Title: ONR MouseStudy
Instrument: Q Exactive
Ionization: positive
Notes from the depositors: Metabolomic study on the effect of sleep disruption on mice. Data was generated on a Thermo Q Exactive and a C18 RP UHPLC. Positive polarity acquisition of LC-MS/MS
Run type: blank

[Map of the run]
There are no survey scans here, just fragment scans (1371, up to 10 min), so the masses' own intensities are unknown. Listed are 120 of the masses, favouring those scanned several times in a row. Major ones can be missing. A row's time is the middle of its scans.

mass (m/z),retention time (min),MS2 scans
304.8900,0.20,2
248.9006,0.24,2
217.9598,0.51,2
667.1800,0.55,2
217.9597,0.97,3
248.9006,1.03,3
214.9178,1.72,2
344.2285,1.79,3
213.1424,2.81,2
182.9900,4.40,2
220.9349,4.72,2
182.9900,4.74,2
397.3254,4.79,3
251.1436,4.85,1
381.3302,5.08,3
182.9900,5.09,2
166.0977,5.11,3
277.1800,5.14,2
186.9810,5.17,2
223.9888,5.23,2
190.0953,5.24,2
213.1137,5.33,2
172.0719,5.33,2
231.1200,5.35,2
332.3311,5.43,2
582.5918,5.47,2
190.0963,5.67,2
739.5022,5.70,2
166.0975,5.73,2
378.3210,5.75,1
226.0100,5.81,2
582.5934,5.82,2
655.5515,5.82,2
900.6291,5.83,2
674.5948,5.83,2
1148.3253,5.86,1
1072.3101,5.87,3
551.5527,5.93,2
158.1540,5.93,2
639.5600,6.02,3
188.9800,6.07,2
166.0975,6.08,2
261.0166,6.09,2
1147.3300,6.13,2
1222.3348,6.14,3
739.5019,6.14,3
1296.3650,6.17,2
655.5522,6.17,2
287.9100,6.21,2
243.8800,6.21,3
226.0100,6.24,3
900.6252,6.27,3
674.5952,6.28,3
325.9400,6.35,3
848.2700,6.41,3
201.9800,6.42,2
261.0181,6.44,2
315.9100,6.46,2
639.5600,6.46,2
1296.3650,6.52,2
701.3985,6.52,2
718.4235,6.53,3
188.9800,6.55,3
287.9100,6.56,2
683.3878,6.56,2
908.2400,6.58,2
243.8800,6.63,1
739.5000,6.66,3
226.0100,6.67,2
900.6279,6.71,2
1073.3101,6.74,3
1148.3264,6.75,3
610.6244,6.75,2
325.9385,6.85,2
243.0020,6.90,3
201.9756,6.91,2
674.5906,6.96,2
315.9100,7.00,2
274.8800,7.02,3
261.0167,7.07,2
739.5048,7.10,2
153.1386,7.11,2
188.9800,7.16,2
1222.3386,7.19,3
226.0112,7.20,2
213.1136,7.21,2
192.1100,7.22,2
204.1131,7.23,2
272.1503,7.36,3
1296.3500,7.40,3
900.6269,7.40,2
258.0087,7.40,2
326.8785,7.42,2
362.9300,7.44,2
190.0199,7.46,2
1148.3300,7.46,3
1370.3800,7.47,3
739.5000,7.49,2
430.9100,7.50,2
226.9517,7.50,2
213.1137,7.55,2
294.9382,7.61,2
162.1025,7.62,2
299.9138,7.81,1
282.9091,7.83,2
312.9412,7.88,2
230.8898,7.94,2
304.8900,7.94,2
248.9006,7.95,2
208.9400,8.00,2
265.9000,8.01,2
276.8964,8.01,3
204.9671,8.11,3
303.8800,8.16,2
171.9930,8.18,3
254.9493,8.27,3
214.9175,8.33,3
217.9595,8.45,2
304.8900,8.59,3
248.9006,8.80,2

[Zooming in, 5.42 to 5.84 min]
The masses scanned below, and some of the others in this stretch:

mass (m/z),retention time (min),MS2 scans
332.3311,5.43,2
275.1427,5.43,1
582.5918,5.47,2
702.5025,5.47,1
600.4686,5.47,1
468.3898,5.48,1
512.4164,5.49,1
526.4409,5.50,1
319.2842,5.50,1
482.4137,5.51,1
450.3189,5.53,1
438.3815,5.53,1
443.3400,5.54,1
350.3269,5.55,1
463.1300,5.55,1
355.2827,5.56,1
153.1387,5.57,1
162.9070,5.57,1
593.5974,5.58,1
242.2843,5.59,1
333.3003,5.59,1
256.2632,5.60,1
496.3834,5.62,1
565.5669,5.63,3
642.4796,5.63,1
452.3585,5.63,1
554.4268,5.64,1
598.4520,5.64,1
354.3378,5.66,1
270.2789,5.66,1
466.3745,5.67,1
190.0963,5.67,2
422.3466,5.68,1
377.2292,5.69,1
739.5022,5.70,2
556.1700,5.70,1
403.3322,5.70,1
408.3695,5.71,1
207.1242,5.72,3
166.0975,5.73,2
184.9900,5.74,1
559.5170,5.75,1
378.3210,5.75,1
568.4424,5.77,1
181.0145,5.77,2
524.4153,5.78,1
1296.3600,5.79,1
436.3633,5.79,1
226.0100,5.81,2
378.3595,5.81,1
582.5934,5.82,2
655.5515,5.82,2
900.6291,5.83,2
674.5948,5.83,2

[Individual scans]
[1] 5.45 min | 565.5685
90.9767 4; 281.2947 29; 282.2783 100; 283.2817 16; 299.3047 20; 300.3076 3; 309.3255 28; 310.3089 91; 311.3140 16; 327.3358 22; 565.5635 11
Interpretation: Likely N-[2-(hexadecanoylamino)ethyl]octadecanamide, CCCCCCCCCCCCCCCCCC(=O)NCCNC(=O)CCCCCCCCCCCCCCC or a close isomer (C36H72N2O2, [M+H]+).
Peak assignments:
  565.5635 = C36H73N2O2+ precursor
  327.3358 = C20H43N2O+
  310.3089 = C20H40NO+
  309.3255 = C20H41N2+
  299.3047 = C18H39N2O+
  282.2783 = C18H36NO+
  281.2947 = C18H37N2+

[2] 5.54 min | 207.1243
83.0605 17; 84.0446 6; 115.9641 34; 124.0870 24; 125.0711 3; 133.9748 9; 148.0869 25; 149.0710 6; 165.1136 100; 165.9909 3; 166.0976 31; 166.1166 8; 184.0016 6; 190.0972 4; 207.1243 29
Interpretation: Composition C10H15N4O+; not identified further.
Peak assignments:
  207.1243 = C10H15N4O+ precursor
  166.0976 = C8H12N3O+ (C2H3N lost)
  165.1136 = C8H13N4+ (C2H2O lost)
  149.0710 = C8H9N2O+ (C2H6N2 lost)
  148.0869 = C8H10N3+ (C2H5NO lost)
  124.0870 = C6H10N3+ (C4H5NO lost)
  84.0446 = C4H6NO+ (C6H9N3 lost)
  83.0605 = C4H7N2+ (C6H8N2O lost)

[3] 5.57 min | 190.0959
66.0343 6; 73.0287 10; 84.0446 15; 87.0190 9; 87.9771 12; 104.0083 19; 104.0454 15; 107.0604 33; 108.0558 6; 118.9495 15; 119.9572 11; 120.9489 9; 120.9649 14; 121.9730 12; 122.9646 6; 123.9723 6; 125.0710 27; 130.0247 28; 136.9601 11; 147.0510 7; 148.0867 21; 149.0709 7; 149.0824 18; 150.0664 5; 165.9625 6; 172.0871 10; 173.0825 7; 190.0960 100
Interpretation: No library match. Formula: undetermined.

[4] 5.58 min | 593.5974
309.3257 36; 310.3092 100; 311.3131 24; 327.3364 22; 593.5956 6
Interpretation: Likely CCCCCCCCCCCCCCCCCC(=O)NCCNC(=O)CCCCCCCCCCCCCCCCC or a close isomer (C38H76N2O2, [M+H]+). Class: Fatty Acyls.
Peak assignments:
  593.5956 = C38H77N2O2+ precursor
  327.3364 = C20H43N2O+
  310.3092 = C20H40NO+
  309.3257 = C20H41N2+

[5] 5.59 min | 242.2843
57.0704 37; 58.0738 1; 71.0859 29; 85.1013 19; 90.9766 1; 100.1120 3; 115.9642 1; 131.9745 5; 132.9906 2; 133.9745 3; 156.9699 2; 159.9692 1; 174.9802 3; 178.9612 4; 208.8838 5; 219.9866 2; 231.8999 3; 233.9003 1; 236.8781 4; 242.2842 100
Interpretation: Composition C16H36N+; not identified further.
Peak assignments:
  242.2842 = C16H36N+ precursor
  100.1120 = C6H14N+ (C10H22 lost)
  85.1013 = C6H13+ (C10H23N lost)
  71.0859 = C5H11+ (C11H25N lost)
  57.0704 = C4H9+ (C12H27N lost)

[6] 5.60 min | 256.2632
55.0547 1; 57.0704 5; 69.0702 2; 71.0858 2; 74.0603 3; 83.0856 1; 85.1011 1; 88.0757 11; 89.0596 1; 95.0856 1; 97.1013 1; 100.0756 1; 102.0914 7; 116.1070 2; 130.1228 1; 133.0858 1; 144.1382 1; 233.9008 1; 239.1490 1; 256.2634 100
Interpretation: Palmitamide, C16H33NO, [M+H]+, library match (level 2). SMILES CCCCCCCCCCCCCCCC(N)=O Lipid shorthand: FA 16:0 amide. Chain, branch and double-bond positions are not determined. Belongs to Fatty Acyls.
Peak assignments:
  256.2634 = C16H34NO+ precursor
  144.1382 = C8H18NO+ (C8H16 lost)
  130.1228 = C7H16NO+ (C9H18 lost)
  116.1070 = C6H14NO+ (C10H20 lost)
  102.0914 = C5H12NO+ (C11H22 lost)
  100.0756 = C5H10NO+ (C11H24 lost)
  97.1013 = C7H13+ (C9H21NO lost)
  95.0856 = C7H11+
  88.0757 = C4H10NO+ (C12H24 lost)
  85.1011 = C6H13+ (C10H21NO lost)
  83.0856 = C6H11+ (C10H23NO lost)
  74.0603 = C3H8NO+ (C13H26 lost)
  71.0858 = C5H11+ (C11H23NO lost)
  69.0702 = C5H9+ (C11H25NO lost)
  57.0704 = C4H9+ (C12H25NO lost)
  55.0547 = C4H7+

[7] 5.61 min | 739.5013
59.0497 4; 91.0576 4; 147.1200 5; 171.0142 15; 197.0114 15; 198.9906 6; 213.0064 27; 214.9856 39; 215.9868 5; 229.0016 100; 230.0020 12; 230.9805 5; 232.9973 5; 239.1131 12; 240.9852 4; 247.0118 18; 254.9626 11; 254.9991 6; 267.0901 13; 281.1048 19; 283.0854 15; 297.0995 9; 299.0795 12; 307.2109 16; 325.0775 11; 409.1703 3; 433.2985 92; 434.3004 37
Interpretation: Ion C42H67N4O7+, likely [M+H]+ of C42H66N4O7; structure open. This scan alone may not settle the call.
Structure candidates for C42H66N4O7 [M+H]+, most likely first:
  CCCCCC=CCC=CCCCCCCCC(=O)NC(C(=O)NC(C(=O)NC(Cc1ccccc1)C(=O)N1CCCC1C(=O)O)C(C)CC)C(C)O (in silico) 0.15
  something else 0.85
Peak assignments:
  433.2985 = C27H37N4O+
  297.0995 = C15H13N4O3+
  283.0854 = C19H11N2O+
  267.0901 = C19H11N2+
  171.0142 = C4H3N4O4+

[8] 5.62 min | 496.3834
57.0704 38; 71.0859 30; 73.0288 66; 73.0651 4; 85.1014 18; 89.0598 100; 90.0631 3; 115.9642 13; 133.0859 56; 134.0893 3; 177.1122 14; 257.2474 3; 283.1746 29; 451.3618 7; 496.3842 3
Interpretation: Ion C25H54NO8+, likely [M+NH4]+ of C25H50O8; structure open. Class: Carboxylic acids and derivatives.
Structure candidates for C25H50O8 [M+NH4]+, most likely first:
  CCCCCCCCCCCCOCCOCCOCCOCCOCCOCCOC=O (in silico) 0.18
  something else 0.82
Peak assignments:
  496.3842 = C25H54NO8+ precursor
  451.3618 = C24H51O7+ (CH3NO lost)
  283.1746 = C12H27O7+
  177.1122 = C8H17O4+
  133.0859 = C6H13O3+
  89.0598 = C4H9O2+
  85.1014 = C6H13+
  73.0651 = C4H9O+
  73.0288 = C3H5O2+
  71.0859 = C5H11+
  57.0704 = C4H9+

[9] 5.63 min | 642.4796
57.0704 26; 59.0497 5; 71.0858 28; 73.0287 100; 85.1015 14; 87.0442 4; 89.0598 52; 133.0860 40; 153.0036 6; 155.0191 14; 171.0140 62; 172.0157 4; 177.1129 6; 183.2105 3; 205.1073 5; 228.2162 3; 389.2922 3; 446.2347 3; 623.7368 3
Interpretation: Ion C32H68NO11+, likely [M+NH4]+ of C32H64O11; structure open.
Structure candidates for C32H64O11 [M+NH4]+, most likely first:
  CCCCCCCCCCCCCOCCOCCOCCOCCOCCOCCOCCOCCOCCOC=O (in silico) 0.05
  CCCCCCCCCCCCCC(=O)OCCOCCOCCOCCOCCOCCOCCOCCOCCO 0.04
  CCCCCCCCCCCCOCCOCCOCCOCCOCCOCCOCCOCCOCCOC(C)=O 0.04
  something else 0.87
Peak assignments:
  205.1073 = C9H17O5+
  177.1129 = C8H17O4+
  133.0860 = C6H13O3+
  89.0598 = C4H9O2+
  85.1015 = C6H13+
  73.0287 = C3H5O2+
  71.0858 = C5H11+
  59.0497 = C3H7O+
  57.0704 = C4H9+

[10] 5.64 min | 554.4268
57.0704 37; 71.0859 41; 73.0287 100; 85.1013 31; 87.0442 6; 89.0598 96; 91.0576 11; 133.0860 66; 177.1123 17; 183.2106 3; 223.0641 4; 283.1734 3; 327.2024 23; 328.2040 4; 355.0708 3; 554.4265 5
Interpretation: Ion C28H60NO9+, likely [M+NH4]+ of C28H56O9; structure open.
Structure candidates for C28H56O9 [M+NH4]+, most likely first:
  CCCCCCCCCCCCCC(=O)OCCOCCOCCOCCOCCOCCOCCO 0.25
  something else 0.75
Peak assignments:
  554.4265 = C28H60NO9+ precursor
  327.2024 = C14H31O8+
  177.1123 = C8H17O4+
  133.0860 = C6H13O3+
  89.0598 = C4H9O2+
  87.0442 = C4H7O2+
  85.1013 = C6H13+
  73.0287 = C3H5O2+
  71.0859 = C5H11+
  57.0704 = C4H9+

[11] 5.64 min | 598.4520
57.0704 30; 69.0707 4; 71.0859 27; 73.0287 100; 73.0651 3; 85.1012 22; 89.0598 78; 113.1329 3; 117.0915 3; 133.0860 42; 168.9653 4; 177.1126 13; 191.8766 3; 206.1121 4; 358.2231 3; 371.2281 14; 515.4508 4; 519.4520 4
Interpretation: Ion C30H64NO10+, likely [M+NH4]+ of C30H60O10; structure open.
Structure candidates for C30H60O10 [M+NH4]+, most likely first:
  CCCCCCCCCCCCCOCCOCCOCCOCCOCCOCCOCCOCCOC=O (in silico) 0.18
  CCCCCCCCCCCCCOCCOCCOCCOCCOCCOCCOCCOCCC(=O)O 0.04
  something else 0.78
Peak assignments:
  371.2281 = C16H35O9+
  177.1126 = C8H17O4+
  133.0860 = C6H13O3+
  89.0598 = C4H9O2+
  85.1012 = C6H13+
  73.0287 = C3H5O2+
  71.0859 = C5H11+
  57.0704 = C4H9+

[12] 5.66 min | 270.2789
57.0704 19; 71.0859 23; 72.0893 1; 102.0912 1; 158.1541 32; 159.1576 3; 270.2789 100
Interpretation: Ion C17H36NO+, likely [M+H]+ of C17H35NO; structure open.
Structure candidates for C17H35NO [M+H]+, most likely first:
  N,N-bis(2-ethylhexyl)formamide, CCCCC(CC)CN(C=O)CC(CC)CCCC 0.28
  N,N-dioctylformamide, CCCCCCCCN(C=O)CCCCCCCC 0.06
  N-octylnonanamide, CCCCCCCCNC(=O)CCCCCCCC 0.04
  something else 0.62
Peak assignments:
  270.2789 = C17H36NO+ precursor
  158.1541 = C9H20NO+ (C8H16 lost)
  71.0859 = C5H11+ (C12H25NO lost)
  57.0704 = C4H9+

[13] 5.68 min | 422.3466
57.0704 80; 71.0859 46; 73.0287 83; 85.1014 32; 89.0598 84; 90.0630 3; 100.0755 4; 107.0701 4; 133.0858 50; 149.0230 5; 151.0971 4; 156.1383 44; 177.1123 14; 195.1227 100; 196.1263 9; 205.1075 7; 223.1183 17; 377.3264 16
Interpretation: Composition C22H48NO6+; not identified further. Class: Carboxylic acids and derivatives.
Peak assignments:
  377.3264 = C21H45O5+ (CH3NO lost)
  223.1183 = C9H19O6+ (C13H29N lost)
  205.1075 = C9H17O5+
  195.1227 = C8H19O5+
  156.1383 = C9H18NO+
  151.0971 = C6H15O4+
  85.1014 = C6H13+
  73.0287 = C3H5O2+
  71.0859 = C5H11+
  57.0704 = C4H9+

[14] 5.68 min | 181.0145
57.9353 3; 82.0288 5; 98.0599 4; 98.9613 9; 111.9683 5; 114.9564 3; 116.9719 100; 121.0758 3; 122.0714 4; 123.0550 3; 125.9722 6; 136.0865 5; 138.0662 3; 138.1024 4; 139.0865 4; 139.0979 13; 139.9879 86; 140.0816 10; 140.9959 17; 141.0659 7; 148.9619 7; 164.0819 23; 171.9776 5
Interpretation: Reads as nickel adduct ion (NiC6H9N3+).

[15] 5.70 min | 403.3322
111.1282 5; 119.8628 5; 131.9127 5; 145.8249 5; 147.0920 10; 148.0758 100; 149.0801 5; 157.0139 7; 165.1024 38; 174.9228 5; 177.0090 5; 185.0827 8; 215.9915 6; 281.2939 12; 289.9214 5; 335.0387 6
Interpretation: Ion C25H43N2O2+, likely [M+H]+ of C25H42N2O2; structure open. Class: Benzene and substituted derivatives.
Peak assignments:
  281.2939 = C18H37N2+ (C7H6O2 lost)
  165.1024 = C9H13N2O+
  148.0758 = C9H10NO+
  147.0920 = C9H11N2+

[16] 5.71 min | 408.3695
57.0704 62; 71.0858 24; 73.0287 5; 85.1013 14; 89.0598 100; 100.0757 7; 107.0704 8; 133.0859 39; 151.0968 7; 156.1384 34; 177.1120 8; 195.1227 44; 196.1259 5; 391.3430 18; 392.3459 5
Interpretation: Composition C22H50NO5+; not identified further. Class: Organooxygen compounds.
Peak assignments:
  391.3430 = C22H47O5+ (NH3 lost)
  195.1227 = C8H19O5+
  156.1384 = C9H18NO+
  151.0968 = C6H15O4+
  107.0704 = C4H11O3+
  85.1013 = C6H13+
  73.0287 = C3H5O2+
  71.0858 = C5H11+
  57.0704 = C4H9+

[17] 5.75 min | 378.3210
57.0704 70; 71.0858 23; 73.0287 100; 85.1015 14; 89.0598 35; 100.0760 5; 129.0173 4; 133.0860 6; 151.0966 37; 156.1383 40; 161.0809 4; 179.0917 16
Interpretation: Composition C20H44NO5+; not identified further.
Peak assignments:
  179.0917 = C7H15O5+ (C13H29N lost)
  156.1383 = C9H18NO+
  151.0966 = C6H15O4+
  85.1015 = C6H13+
  73.0287 = C3H5O2+
  71.0858 = C5H11+
  57.0704 = C4H9+

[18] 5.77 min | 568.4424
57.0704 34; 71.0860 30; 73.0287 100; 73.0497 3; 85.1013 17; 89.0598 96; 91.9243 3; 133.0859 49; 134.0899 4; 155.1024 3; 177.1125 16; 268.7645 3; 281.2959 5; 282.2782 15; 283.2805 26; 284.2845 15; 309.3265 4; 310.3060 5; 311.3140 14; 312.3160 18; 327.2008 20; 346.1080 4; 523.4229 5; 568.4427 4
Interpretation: Ion C29H62NO9+, likely [M+NH4]+ of C29H58O9; structure open.
Peak assignments:
  568.4427 = C29H62NO9+ precursor
  523.4229 = C28H59O8+ (CH3NO lost)
  327.2008 = C14H31O8+
  282.2782 = C18H36NO+
  177.1125 = C8H17O4+
  133.0859 = C6H13O3+
  89.0598 = C4H9O2+
  85.1013 = C6H13+
  73.0287 = C3H5O2+
  71.0860 = C5H11+
  57.0704 = C4H9+

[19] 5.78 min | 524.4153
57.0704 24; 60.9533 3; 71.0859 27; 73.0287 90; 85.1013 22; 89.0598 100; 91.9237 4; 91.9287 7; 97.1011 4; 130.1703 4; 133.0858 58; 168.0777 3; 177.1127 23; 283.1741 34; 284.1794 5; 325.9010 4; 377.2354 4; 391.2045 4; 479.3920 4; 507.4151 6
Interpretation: Ion C27H58NO8+, likely [M+NH4]+ of C27H54O8; structure open. Class: Carboxylic acids and derivatives.
Structure candidates for C27H54O8 [M+NH4]+, most likely first:
  CCCCCCCCCCCCCCOCCOCCOCCOCCOCCOCCOC=O (in silico) 0.14
  something else 0.86
Peak assignments:
  479.3920 = C26H55O7+ (CH3NO lost)
  283.1741 = C12H27O7+
  97.1011 = C7H13+
  85.1013 = C6H13+
  73.0287 = C3H5O2+
  71.0859 = C5H11+
  57.0704 = C4H9+

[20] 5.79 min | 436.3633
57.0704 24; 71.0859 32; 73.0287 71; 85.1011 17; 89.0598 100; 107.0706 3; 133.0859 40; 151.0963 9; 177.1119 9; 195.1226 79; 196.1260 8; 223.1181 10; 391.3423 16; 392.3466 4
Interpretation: Ion C23H50NO6+, likely [M+NH4]+ of C23H46O6; structure open. Class: Carboxylic acids and derivatives.
Structure candidates for C23H46O6 [M+NH4]+, most likely first:
  CCCCCCCCCCCCCCOCCOCCOCCOCCOC=O (in silico) 0.21
  something else 0.79
Peak assignments:
  391.3423 = C22H47O5+ (CH3NO lost)
  223.1181 = C9H19O6+
  195.1226 = C8H19O5+
  151.0963 = C6H15O4+
  85.1011 = C6H13+
  73.0287 = C3H5O2+
  71.0859 = C5H11+
  57.0704 = C4H9+

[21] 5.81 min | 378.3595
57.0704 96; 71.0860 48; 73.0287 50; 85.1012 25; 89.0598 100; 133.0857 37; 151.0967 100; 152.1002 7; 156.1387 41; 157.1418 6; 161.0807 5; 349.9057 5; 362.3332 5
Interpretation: Composition C21H48NO4+; not identified further. Class: Organooxygen compounds.
Peak assignments:
  156.1387 = C9H18NO+
  151.0967 = C6H15O4+
  85.1012 = C6H13+
  73.0287 = C3H5O2+
  71.0860 = C5H11+
  57.0704 = C4H9+

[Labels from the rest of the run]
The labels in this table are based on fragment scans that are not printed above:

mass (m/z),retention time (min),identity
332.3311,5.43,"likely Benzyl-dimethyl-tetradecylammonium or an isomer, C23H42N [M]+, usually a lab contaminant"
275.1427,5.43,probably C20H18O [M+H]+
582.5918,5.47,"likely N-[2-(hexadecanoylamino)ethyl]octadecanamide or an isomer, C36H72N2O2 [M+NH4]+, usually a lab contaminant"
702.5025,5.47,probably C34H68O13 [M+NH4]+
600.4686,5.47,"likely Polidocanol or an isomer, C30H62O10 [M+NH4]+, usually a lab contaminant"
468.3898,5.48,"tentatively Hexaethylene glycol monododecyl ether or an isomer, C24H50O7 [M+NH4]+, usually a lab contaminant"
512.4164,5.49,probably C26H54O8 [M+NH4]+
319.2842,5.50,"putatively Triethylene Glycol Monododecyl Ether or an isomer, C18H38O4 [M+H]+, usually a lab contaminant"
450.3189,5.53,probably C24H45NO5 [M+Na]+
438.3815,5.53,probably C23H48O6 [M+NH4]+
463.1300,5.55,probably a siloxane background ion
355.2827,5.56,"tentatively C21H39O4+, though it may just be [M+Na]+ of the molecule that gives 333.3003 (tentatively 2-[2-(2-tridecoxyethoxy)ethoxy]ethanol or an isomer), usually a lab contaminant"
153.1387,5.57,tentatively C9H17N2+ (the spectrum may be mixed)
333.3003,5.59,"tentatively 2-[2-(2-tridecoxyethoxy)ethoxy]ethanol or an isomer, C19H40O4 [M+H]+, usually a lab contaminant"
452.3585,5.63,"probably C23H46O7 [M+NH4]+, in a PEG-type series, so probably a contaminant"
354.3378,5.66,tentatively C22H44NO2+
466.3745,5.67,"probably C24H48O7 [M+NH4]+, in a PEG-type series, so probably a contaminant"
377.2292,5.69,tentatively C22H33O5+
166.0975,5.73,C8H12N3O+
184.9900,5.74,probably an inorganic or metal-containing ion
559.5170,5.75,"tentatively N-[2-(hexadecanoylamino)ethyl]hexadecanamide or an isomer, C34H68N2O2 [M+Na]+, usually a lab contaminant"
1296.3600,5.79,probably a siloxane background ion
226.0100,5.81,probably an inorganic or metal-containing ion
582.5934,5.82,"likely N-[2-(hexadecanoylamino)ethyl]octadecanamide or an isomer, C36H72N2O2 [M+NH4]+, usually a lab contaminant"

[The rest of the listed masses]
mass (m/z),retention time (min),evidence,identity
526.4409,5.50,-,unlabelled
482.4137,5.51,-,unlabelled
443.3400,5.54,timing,probably [M+Na]+ of the molecule that gives 438.3815 (C23H48O6)
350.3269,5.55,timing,"probably [M+NH4]+ of the molecule that gives 333.3003 (tentatively 2-[2-(2-tridecoxyethoxy)ethoxy]ethanol or an isomer), usually a lab contaminant"
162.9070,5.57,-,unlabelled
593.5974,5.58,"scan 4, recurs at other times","likely CCCCCCCCCCCCCCCCCC(=O)NCCNC(=O)CCCCCCCCCCCCCCCCC or an isomer, C38H76N2O2 [M+H]+, usually a lab contaminant (perhaps background, or a peak's tail)"
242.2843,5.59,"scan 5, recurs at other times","C16H36N+ (perhaps background, or a peak's tail)"
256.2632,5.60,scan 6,"putatively Palmitamide or an isomer, C16H33NO [M+H]+, usually a lab contaminant"
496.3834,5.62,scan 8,"probably C25H50O8 [M+NH4]+, in a PEG-type series, so probably a contaminant"
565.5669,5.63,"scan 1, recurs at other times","likely N-[2-(hexadecanoylamino)ethyl]octadecanamide or an isomer, C36H72N2O2 [M+H]+, usually a lab contaminant (perhaps background, or a peak's tail)"
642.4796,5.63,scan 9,"probably C32H64O11 [M+NH4]+, in a PEG-type series, so probably a contaminant"
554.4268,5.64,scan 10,"probably C28H56O9 [M+NH4]+, in a PEG-type series, so probably a contaminant"
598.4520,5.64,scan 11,"probably C30H60O10 [M+NH4]+, in a PEG-type series, so probably a contaminant"
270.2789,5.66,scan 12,probably C17H35NO [M+H]+
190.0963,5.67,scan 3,unlabelled
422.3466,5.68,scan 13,"C22H48NO6+, in a PEG-type series, so probably a contaminant"
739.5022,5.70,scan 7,probably C42H66N4O7 [M+H]+
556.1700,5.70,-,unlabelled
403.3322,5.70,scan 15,probably C25H42N2O2 [M+H]+
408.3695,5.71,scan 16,C22H50NO5+
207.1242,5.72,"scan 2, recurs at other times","C10H15N4O+ (perhaps background, or a peak's tail)"
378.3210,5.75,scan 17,"C20H44NO5+, in a PEG-type series, so probably a contaminant"
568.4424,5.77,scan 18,probably C29H58O9 [M+NH4]+
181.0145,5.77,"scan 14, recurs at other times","probably a nickel adduct ion (perhaps background, or a peak's tail)"
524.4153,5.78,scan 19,probably C27H54O8 [M+NH4]+
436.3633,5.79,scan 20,probably C23H46O6 [M+NH4]+
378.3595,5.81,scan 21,C21H48NO4+
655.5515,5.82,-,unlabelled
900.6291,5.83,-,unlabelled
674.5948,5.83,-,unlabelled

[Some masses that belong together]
- At 5.53 min, 2 masses probably come from one molecule, C23H48O6: 438.3815 [M+NH4]+ and 443.3400 [M+Na]+.
- At 5.59 min, 2 masses probably come from one molecule, tentatively 2-[2-(2-tridecoxyethoxy)ethoxy]ethanol or an isomer (C19H40O4), usually a lab contaminant: 333.3003 [M+H]+ and 350.3269 [M+NH4]+.